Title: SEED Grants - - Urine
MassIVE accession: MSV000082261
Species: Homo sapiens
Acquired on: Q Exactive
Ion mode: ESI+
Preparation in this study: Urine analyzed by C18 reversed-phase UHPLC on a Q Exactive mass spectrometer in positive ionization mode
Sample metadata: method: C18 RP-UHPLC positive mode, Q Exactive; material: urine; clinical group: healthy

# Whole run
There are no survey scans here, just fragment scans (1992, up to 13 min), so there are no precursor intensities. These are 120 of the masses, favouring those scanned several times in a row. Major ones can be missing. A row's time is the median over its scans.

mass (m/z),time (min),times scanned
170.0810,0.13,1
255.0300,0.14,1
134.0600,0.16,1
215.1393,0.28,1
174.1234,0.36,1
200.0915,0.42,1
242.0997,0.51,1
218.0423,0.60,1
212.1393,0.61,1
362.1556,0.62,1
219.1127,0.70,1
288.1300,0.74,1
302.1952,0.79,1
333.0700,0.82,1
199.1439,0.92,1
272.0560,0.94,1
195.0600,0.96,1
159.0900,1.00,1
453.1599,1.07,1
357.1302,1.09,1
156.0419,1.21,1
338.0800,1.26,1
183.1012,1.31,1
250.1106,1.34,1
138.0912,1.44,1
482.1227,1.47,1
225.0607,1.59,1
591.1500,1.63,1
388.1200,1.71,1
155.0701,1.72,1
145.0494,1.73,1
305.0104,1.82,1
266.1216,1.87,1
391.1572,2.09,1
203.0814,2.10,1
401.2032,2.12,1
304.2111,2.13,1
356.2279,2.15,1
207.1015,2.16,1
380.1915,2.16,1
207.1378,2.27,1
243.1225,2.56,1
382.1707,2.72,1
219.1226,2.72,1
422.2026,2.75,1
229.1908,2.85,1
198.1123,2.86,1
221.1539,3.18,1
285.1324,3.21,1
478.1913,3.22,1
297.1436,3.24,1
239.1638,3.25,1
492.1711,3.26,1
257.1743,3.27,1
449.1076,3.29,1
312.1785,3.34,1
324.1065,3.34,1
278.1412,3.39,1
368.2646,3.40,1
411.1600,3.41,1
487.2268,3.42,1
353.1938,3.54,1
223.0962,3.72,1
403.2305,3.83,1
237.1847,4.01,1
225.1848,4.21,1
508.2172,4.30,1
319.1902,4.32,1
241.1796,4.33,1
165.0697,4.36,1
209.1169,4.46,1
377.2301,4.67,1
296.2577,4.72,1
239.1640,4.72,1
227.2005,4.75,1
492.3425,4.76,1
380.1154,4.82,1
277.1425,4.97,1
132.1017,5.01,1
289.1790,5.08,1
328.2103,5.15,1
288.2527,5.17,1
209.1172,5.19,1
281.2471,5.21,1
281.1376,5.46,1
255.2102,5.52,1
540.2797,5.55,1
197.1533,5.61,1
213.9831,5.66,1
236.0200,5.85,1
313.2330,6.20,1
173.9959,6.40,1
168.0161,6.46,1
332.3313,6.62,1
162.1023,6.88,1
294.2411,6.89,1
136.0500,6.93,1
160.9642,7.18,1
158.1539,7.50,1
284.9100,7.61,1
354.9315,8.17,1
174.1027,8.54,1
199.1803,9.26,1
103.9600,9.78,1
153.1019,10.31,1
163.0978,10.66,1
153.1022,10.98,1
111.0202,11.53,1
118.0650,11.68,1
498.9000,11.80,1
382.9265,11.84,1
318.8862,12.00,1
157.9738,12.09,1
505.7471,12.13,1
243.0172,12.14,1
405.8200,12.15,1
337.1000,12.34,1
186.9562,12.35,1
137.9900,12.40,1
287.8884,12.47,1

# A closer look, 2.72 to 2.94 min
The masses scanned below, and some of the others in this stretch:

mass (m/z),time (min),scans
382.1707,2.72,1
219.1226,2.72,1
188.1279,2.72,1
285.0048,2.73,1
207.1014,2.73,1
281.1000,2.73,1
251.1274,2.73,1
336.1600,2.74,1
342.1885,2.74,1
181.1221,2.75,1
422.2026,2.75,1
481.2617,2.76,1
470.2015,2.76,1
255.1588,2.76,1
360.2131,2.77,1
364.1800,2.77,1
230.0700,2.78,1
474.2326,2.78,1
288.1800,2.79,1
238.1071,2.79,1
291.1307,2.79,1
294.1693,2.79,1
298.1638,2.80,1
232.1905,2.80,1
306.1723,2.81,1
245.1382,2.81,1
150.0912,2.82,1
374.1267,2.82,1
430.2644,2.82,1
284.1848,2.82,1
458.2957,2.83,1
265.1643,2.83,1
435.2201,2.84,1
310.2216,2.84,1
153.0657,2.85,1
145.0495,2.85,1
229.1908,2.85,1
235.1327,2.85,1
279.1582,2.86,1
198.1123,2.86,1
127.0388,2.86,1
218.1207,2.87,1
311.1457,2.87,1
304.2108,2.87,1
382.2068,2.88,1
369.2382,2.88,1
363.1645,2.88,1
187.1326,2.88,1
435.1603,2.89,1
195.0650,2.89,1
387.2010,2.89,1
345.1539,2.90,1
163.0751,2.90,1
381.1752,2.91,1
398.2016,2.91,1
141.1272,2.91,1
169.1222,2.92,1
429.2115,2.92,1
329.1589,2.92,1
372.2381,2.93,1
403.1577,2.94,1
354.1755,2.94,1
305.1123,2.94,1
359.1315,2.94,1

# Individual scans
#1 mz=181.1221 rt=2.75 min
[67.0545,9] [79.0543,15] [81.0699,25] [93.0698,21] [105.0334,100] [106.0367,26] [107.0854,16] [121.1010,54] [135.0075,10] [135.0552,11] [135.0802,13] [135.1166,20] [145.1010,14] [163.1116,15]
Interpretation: Fragments: 121.1010 C9H13+, 93.0698 C7H9+, 81.0699 C6H9+. Ion formula C11H17O2+; adduct and structure open.

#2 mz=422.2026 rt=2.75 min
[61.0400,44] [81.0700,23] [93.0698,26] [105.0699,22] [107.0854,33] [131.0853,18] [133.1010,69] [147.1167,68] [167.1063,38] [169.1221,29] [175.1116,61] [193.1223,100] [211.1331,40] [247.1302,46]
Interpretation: C18H32NO10+; most likely C18H28O10 as [M+NH4]+. No structure assigned.

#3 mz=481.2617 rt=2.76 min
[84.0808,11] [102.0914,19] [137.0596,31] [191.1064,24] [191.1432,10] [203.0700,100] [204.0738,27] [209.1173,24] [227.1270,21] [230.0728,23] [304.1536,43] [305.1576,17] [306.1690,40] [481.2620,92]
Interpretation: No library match. Formula: undetermined. By mass alone: 102.0914 C5H12NO+, 84.0808 C5H10N+.

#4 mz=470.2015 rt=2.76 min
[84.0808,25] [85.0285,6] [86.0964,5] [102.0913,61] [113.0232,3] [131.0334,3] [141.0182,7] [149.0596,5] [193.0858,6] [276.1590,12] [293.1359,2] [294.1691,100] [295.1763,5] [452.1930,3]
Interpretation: Best ion formula, uncertain: C22H32NO10+.

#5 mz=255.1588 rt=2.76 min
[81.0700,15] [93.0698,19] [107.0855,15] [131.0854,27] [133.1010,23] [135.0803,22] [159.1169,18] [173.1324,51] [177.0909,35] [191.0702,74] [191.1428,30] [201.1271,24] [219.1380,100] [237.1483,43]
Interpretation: Fragment formulas: 219.1380 C14H19O2+, 173.1324 C13H17+. C14H23O4+; most likely C14H22O4 as [M+H]+. No structure assigned.

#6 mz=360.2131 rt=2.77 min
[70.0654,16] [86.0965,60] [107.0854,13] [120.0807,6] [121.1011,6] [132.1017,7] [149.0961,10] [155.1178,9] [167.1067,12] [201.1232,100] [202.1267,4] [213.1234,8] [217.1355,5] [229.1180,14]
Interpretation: Fragment formulas: 201.1232 C9H17N2O3+, 86.0965 C5H12N+. Tentatively Asp-Ile-Ile, CCC(C)C(NC(=O)C(NC(=O)C(N)CC(=O)O)C(C)CC)C(=O)O or a related isomer (C16H29N3O6, [M+H]+).

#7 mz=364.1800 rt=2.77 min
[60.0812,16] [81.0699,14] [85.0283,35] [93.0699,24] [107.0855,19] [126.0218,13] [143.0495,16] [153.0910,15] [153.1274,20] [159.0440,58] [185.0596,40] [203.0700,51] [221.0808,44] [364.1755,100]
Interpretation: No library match. Formula: undetermined. By mass alone: 153.1274 C10H17O+, 107.0855 C8H11+, 93.0699 C7H9+, 85.0283 C4H5O2+, 60.0812 C3H10N+. Often a marker: 85.0283 (the acylcarnitine marker); isomers are possible.

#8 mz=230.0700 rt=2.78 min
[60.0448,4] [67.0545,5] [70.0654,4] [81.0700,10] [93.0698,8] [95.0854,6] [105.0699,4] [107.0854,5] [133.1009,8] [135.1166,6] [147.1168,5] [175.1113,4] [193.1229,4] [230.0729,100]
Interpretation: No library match. Formula: undetermined. By mass alone: 95.0854 C7H11+, 93.0698 C7H9+, 81.0700 C6H9+, 70.0654 C4H8N+, 67.0545 C5H7+. Often a marker: 70.0654 (proline immonium); isomers are possible.

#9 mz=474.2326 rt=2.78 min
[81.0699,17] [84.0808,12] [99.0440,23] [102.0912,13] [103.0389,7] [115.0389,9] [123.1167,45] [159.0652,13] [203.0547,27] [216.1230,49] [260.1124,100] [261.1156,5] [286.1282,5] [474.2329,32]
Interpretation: Assigned ions: 260.1124 C11H18NO6+, 216.1230 C10H18NO4+, 123.1167 C9H15+. Best ion formula, uncertain: C22H36NO10+.

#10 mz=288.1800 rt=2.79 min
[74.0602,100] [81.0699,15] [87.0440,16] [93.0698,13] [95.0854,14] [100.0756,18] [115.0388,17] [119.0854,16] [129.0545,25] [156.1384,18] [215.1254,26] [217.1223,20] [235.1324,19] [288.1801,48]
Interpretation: Fragment formulas: 235.1324 C14H19O3+, 217.1223 C14H17O2+, 156.1384 C9H18NO+, 129.0545 C6H9O3+, 100.0756 C5H10NO+, 74.0602 C3H8NO+. Best ion formula, uncertain: C14H26NO5+.

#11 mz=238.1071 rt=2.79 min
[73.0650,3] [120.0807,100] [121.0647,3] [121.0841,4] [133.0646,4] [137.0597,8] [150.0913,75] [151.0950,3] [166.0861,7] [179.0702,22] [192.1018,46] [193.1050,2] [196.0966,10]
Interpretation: Fragment formulas: 150.0913 C9H12NO+, 120.0807 C8H10N+. Tentatively N-Acetyl-O-methyltyrosine, COc1ccc(CC(NC(C)=O)C(=O)O)cc1 or a related isomer (C12H15NO4, [M+H]+). Class: Carboxylic acids and derivatives.
Candidates for C12H15NO4 [M+H]+, with the chance of each:
N-Acetyl-O-methyltyrosine, COc1ccc(CC(NC(C)=O)C(=O)O)cc1, p=0.45
none of these, p=0.55

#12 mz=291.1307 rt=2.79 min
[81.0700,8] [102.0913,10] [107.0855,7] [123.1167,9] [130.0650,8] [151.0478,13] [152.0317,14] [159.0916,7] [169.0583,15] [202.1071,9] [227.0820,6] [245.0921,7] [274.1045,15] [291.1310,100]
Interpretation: Peaks explained: 274.1045 C13H17NNaO4+, 169.0583 C5H10N2NaO3+, 152.0317 C5H7NNaO3+, 151.0478 C5H8N2NaO2+, 123.1167 C9H15+, 102.0913 C5H12NO+. C13H20N2NaO4+; most likely C13H20N2O4 as [M+Na]+. No structure assigned. Class: Carboxylic acids and derivatives.

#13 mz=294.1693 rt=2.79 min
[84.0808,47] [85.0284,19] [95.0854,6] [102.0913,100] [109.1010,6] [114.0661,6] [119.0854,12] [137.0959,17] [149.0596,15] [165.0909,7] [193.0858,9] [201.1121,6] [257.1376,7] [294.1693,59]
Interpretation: Ion formula C16H24NO4+; adduct and structure open. A better scan would help confirm this.

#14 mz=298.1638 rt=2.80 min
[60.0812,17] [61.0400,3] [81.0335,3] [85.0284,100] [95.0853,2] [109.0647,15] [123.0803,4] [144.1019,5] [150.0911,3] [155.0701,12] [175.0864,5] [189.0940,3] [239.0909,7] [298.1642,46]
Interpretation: Best ion formula, uncertain: C15H24NO5+. Another ion of the same compound would help confirm this.

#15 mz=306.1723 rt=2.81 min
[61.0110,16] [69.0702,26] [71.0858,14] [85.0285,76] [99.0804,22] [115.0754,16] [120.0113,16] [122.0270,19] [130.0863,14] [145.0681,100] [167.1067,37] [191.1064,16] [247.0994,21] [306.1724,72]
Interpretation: C14H28NO4S+; most likely C14H27NO4S as [M+H]+. No structure assigned.
Candidates for C14H27NO4S [M+H]+, with the chance of each:
CSCCCCCC(=O)OC(CC(=O)[O-])C[N+](C)(C)C (in silico), p=0.21
none of these, p=0.79

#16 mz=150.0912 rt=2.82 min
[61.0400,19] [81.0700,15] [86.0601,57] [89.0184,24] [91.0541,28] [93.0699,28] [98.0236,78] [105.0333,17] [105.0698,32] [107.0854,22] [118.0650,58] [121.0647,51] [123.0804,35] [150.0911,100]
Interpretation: Best ion formula, uncertain: C9H12NO+. May be an in-source fragment.

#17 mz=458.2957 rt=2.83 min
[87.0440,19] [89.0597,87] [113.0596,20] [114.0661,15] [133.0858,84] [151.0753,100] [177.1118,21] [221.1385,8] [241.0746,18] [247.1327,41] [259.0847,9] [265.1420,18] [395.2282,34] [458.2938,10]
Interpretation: Best ion formula, uncertain: C20H44NO10+.

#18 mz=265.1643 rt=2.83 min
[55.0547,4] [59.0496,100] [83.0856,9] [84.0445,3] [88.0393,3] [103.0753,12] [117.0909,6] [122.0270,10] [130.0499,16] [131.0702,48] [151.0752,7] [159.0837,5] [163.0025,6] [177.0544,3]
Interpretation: Peaks explained: 131.0702 C6H11O3+, 103.0753 C5H11O2+, 83.0856 C6H11+, 59.0496 C3H7O+. C12H25O6+; most likely C12H24O6 as [M+H]+. No structure assigned.
Candidates for C12H24O6 [M+H]+, with the chance of each:
2-[2-(2-hydroxypropoxy)propoxy]propyl 2-hydroxypropanoate, CC(O)COC(C)COC(C)COC(=O)C(C)O, p=0.09
CC(O)COC(C)COC(C)COC(C)C(=O)O (in silico), p=0.09
none of these, p=0.82

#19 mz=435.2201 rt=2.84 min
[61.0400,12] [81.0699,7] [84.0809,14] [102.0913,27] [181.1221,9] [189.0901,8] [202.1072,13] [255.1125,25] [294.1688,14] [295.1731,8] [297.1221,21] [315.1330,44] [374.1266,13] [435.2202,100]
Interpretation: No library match. Formula: undetermined. By mass alone: 102.0913 C5H12NO+, 84.0809 C5H10N+, 81.0699 C6H9+. Often a marker: 84.0809 (lysine or pipecolate immonium); isomers are possible.

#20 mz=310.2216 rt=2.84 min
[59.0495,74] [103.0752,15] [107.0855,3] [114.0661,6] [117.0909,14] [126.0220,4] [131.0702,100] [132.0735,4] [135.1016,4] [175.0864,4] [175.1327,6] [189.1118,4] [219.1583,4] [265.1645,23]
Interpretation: C14H32NO6+; most likely C14H28O6 as [M+NH4]+. No structure assigned.

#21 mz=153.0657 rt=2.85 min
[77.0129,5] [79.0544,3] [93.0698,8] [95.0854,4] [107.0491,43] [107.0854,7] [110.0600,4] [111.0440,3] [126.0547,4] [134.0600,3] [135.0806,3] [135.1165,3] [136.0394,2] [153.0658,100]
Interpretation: Fragment formulas: 126.0547 C6H8NO2+, 110.0600 C6H8NO+, 79.0544 C6H7+, 77.0129 C4HN2+. C7H9N2O2+; most likely C7H8N2O2 as [M+H]+. No structure assigned.

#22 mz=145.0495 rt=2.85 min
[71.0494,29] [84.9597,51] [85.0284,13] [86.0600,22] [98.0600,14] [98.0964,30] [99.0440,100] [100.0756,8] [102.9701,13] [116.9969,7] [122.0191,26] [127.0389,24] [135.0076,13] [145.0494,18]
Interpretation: Ion formula C6H9O4+; adduct and structure open.

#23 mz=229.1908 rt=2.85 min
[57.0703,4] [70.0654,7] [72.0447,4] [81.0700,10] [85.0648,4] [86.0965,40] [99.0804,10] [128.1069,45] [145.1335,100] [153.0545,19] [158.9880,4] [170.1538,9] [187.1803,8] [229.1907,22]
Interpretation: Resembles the [M+H]+ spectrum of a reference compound (CCC(=O)NCCCCCNC(C)=O, m/z 201.1598); the precursor differs by +C2H4. Ion C12H25N2O2+, neutral C12H24N2O2. Treat the relationship as a lead only.

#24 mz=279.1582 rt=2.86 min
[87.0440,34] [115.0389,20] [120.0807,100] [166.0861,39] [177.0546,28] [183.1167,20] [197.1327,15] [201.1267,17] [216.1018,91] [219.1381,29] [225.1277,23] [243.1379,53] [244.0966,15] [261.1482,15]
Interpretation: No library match. Formula: undetermined. Losses from the precursor: H2O to 261.1482, 2 H2O to 243.1379, 3 H2O to 225.1277, C2H4O2 to 219.1381. By mass alone: 120.0807 C8H10N+, 115.0389 C5H7O3+, 87.0440 C4H7O2+. Often a marker: 120.0807 (phenylalanine immonium); isomers are possible.

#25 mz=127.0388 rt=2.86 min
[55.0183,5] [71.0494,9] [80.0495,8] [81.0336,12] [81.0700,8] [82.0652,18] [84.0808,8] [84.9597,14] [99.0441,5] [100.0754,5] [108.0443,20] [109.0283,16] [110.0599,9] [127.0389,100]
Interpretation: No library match. Formula: undetermined. Losses from the precursor: H2O to 109.0283, CO to 99.0441, CH2O2 to 81.0336. By mass alone: 109.0283 C6H5O2+, 99.0441 C5H7O2+, 81.0336 C5H5O+, 71.0494 C4H7O+, 55.0183 C3H3O+.

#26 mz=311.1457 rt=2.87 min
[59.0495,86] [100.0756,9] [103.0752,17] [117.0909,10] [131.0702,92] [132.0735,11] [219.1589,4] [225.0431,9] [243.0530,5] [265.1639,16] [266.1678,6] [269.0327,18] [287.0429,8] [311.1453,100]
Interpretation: Best ion formula, uncertain: C14H24NaO6+. A better scan would help confirm this.

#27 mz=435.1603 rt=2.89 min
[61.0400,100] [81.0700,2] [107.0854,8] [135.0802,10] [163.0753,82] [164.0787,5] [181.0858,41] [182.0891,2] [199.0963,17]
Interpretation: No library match. Formula candidates: C17H27N2O11+, score 0.79. If right, neutral C17H26N2O11, [M+H]+. Under C17H27N2O11+: peaks explained: 199.0963 C10H15O4+, 181.0858 C10H13O3+, 163.0753 C10H11O2+.

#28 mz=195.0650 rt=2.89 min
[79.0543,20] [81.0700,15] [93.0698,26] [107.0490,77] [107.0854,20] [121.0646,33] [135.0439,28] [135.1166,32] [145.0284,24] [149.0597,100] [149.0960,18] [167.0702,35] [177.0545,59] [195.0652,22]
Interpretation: Fragments: 149.0597 C9H9O2+, 107.0490 C7H7O+. Ion formula C10H11O4+; adduct and structure open.

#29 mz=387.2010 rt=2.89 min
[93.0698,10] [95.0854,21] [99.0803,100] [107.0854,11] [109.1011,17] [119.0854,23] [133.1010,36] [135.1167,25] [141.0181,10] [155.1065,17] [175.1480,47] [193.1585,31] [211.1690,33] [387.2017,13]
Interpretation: Ion formula C19H31O8+; adduct and structure open.

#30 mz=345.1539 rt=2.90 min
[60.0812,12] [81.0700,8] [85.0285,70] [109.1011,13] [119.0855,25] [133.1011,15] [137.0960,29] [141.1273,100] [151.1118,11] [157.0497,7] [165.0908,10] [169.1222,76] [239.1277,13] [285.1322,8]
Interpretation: Ion formula C16H25O8+; adduct and structure open.

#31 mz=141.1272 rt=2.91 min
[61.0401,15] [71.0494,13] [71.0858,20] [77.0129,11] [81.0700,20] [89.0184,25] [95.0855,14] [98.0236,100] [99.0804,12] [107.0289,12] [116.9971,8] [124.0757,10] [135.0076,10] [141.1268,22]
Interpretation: C9H17O+; most likely C9H16O as [M+H]+. No structure assigned. Some main peaks are unassigned, so the spectrum may be mixed.

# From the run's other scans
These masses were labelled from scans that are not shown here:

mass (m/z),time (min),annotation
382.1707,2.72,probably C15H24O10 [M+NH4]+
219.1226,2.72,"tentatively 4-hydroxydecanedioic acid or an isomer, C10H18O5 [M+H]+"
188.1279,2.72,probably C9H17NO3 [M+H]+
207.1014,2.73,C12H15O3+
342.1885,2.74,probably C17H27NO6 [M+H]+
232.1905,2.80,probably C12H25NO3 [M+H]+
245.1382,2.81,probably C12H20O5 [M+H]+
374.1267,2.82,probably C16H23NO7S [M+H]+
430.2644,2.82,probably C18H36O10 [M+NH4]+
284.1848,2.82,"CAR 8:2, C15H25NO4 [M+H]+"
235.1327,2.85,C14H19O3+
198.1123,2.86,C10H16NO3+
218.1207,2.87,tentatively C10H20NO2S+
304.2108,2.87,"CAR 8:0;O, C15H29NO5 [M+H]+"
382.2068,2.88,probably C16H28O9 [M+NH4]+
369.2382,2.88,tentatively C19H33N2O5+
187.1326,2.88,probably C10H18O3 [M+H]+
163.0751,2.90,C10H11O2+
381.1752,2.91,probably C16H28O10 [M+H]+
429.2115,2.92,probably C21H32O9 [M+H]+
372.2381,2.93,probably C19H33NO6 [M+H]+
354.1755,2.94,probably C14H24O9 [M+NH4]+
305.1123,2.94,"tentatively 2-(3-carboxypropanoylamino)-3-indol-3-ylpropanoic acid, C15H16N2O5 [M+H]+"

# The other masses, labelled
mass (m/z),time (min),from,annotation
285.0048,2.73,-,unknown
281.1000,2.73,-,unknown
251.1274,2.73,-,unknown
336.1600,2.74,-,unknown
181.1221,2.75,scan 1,C11H17O2+
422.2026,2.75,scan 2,probably C18H28O10 [M+NH4]+
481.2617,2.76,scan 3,unknown
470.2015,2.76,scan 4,tentatively C22H32NO10+
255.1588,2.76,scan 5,probably C14H22O4 [M+H]+
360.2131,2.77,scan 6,"tentatively Asp-Ile-Ile or an isomer, C16H29N3O6 [M+H]+"
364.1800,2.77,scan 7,unknown
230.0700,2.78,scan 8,unknown
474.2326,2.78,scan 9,tentatively C22H36NO10+
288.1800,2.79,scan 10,tentatively C14H26NO5+
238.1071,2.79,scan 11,"tentatively N-Acetyl-O-methyltyrosine or an isomer, C12H15NO4 [M+H]+"
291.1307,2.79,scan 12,probably C13H20N2O4 [M+Na]+
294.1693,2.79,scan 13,probably C16H24NO4+
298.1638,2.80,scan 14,tentatively C15H24NO5+
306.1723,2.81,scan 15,probably C14H27NO4S [M+H]+
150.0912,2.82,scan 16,tentatively C9H12NO+
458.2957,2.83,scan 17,tentatively C20H44NO10+
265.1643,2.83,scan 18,probably C12H24O6 [M+H]+
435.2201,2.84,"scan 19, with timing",probably [M+Na]+ of the molecule that gives 430.2644 (C18H36O10)
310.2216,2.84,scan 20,probably C14H28O6 [M+NH4]+
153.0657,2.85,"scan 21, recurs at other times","probably C7H8N2O2 [M+H]+ (perhaps background, or a peak's tail)"
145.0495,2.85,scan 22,probably C6H9O4+
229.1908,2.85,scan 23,probably C12H24N2O2 [M+H]+
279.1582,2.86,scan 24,unknown
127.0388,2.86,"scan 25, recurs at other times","unknown (perhaps background, or a peak's tail)"
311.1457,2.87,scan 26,tentatively C14H24NaO6+
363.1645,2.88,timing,probably [M+H-H2O]+ of the molecule that gives 381.1752 (C16H28O10)
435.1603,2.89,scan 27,unknown
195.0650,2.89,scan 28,C10H11O4+
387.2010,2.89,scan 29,C19H31O8+
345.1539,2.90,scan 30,C16H25O8+
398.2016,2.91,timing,probably [M+NH4]+ of the molecule that gives 381.1752 (C16H28O10)
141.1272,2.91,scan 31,probably C9H16O [M+H]+ (the spectrum may be mixed)
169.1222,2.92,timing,probably [M+H-H2O]+ of the molecule that gives 187.1326 (C10H18O3)
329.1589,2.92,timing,probably [M+H-2H2O]+ of the molecule that gives 382.2068 (C16H28O9)
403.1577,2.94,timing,probably [M+Na]+ of the molecule that gives 381.1752 (C16H28O10)
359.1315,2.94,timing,probably [M+Na]+ of the molecule that gives 354.1755 (C14H24O9)

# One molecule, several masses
- At 2.82 min, 2 masses probably come from one molecule, C18H36O10: 430.2644 [M+NH4]+ and 435.2201 [M+Na]+.
- At 2.88 min, 2 masses probably come from one molecule, C16H28O9: 382.2068 [M+NH4]+ and 329.1589 [M+H-2H2O]+.
- At 2.88 min, 2 masses probably come from one molecule, C10H18O3: 187.1326 [M+H]+ and 169.1222 [M+H-H2O]+.
- At 2.91 min, 4 masses probably come from one molecule, C16H28O10: 381.1752 [M+H]+, 403.1577 [M+Na]+, 398.2016 [M+NH4]+ and 363.1645 [M+H-H2O]+.
- At 2.94 min, 2 masses probably come from one molecule, C14H24O9: 354.1755 [M+NH4]+ and 359.1315 [M+Na]+.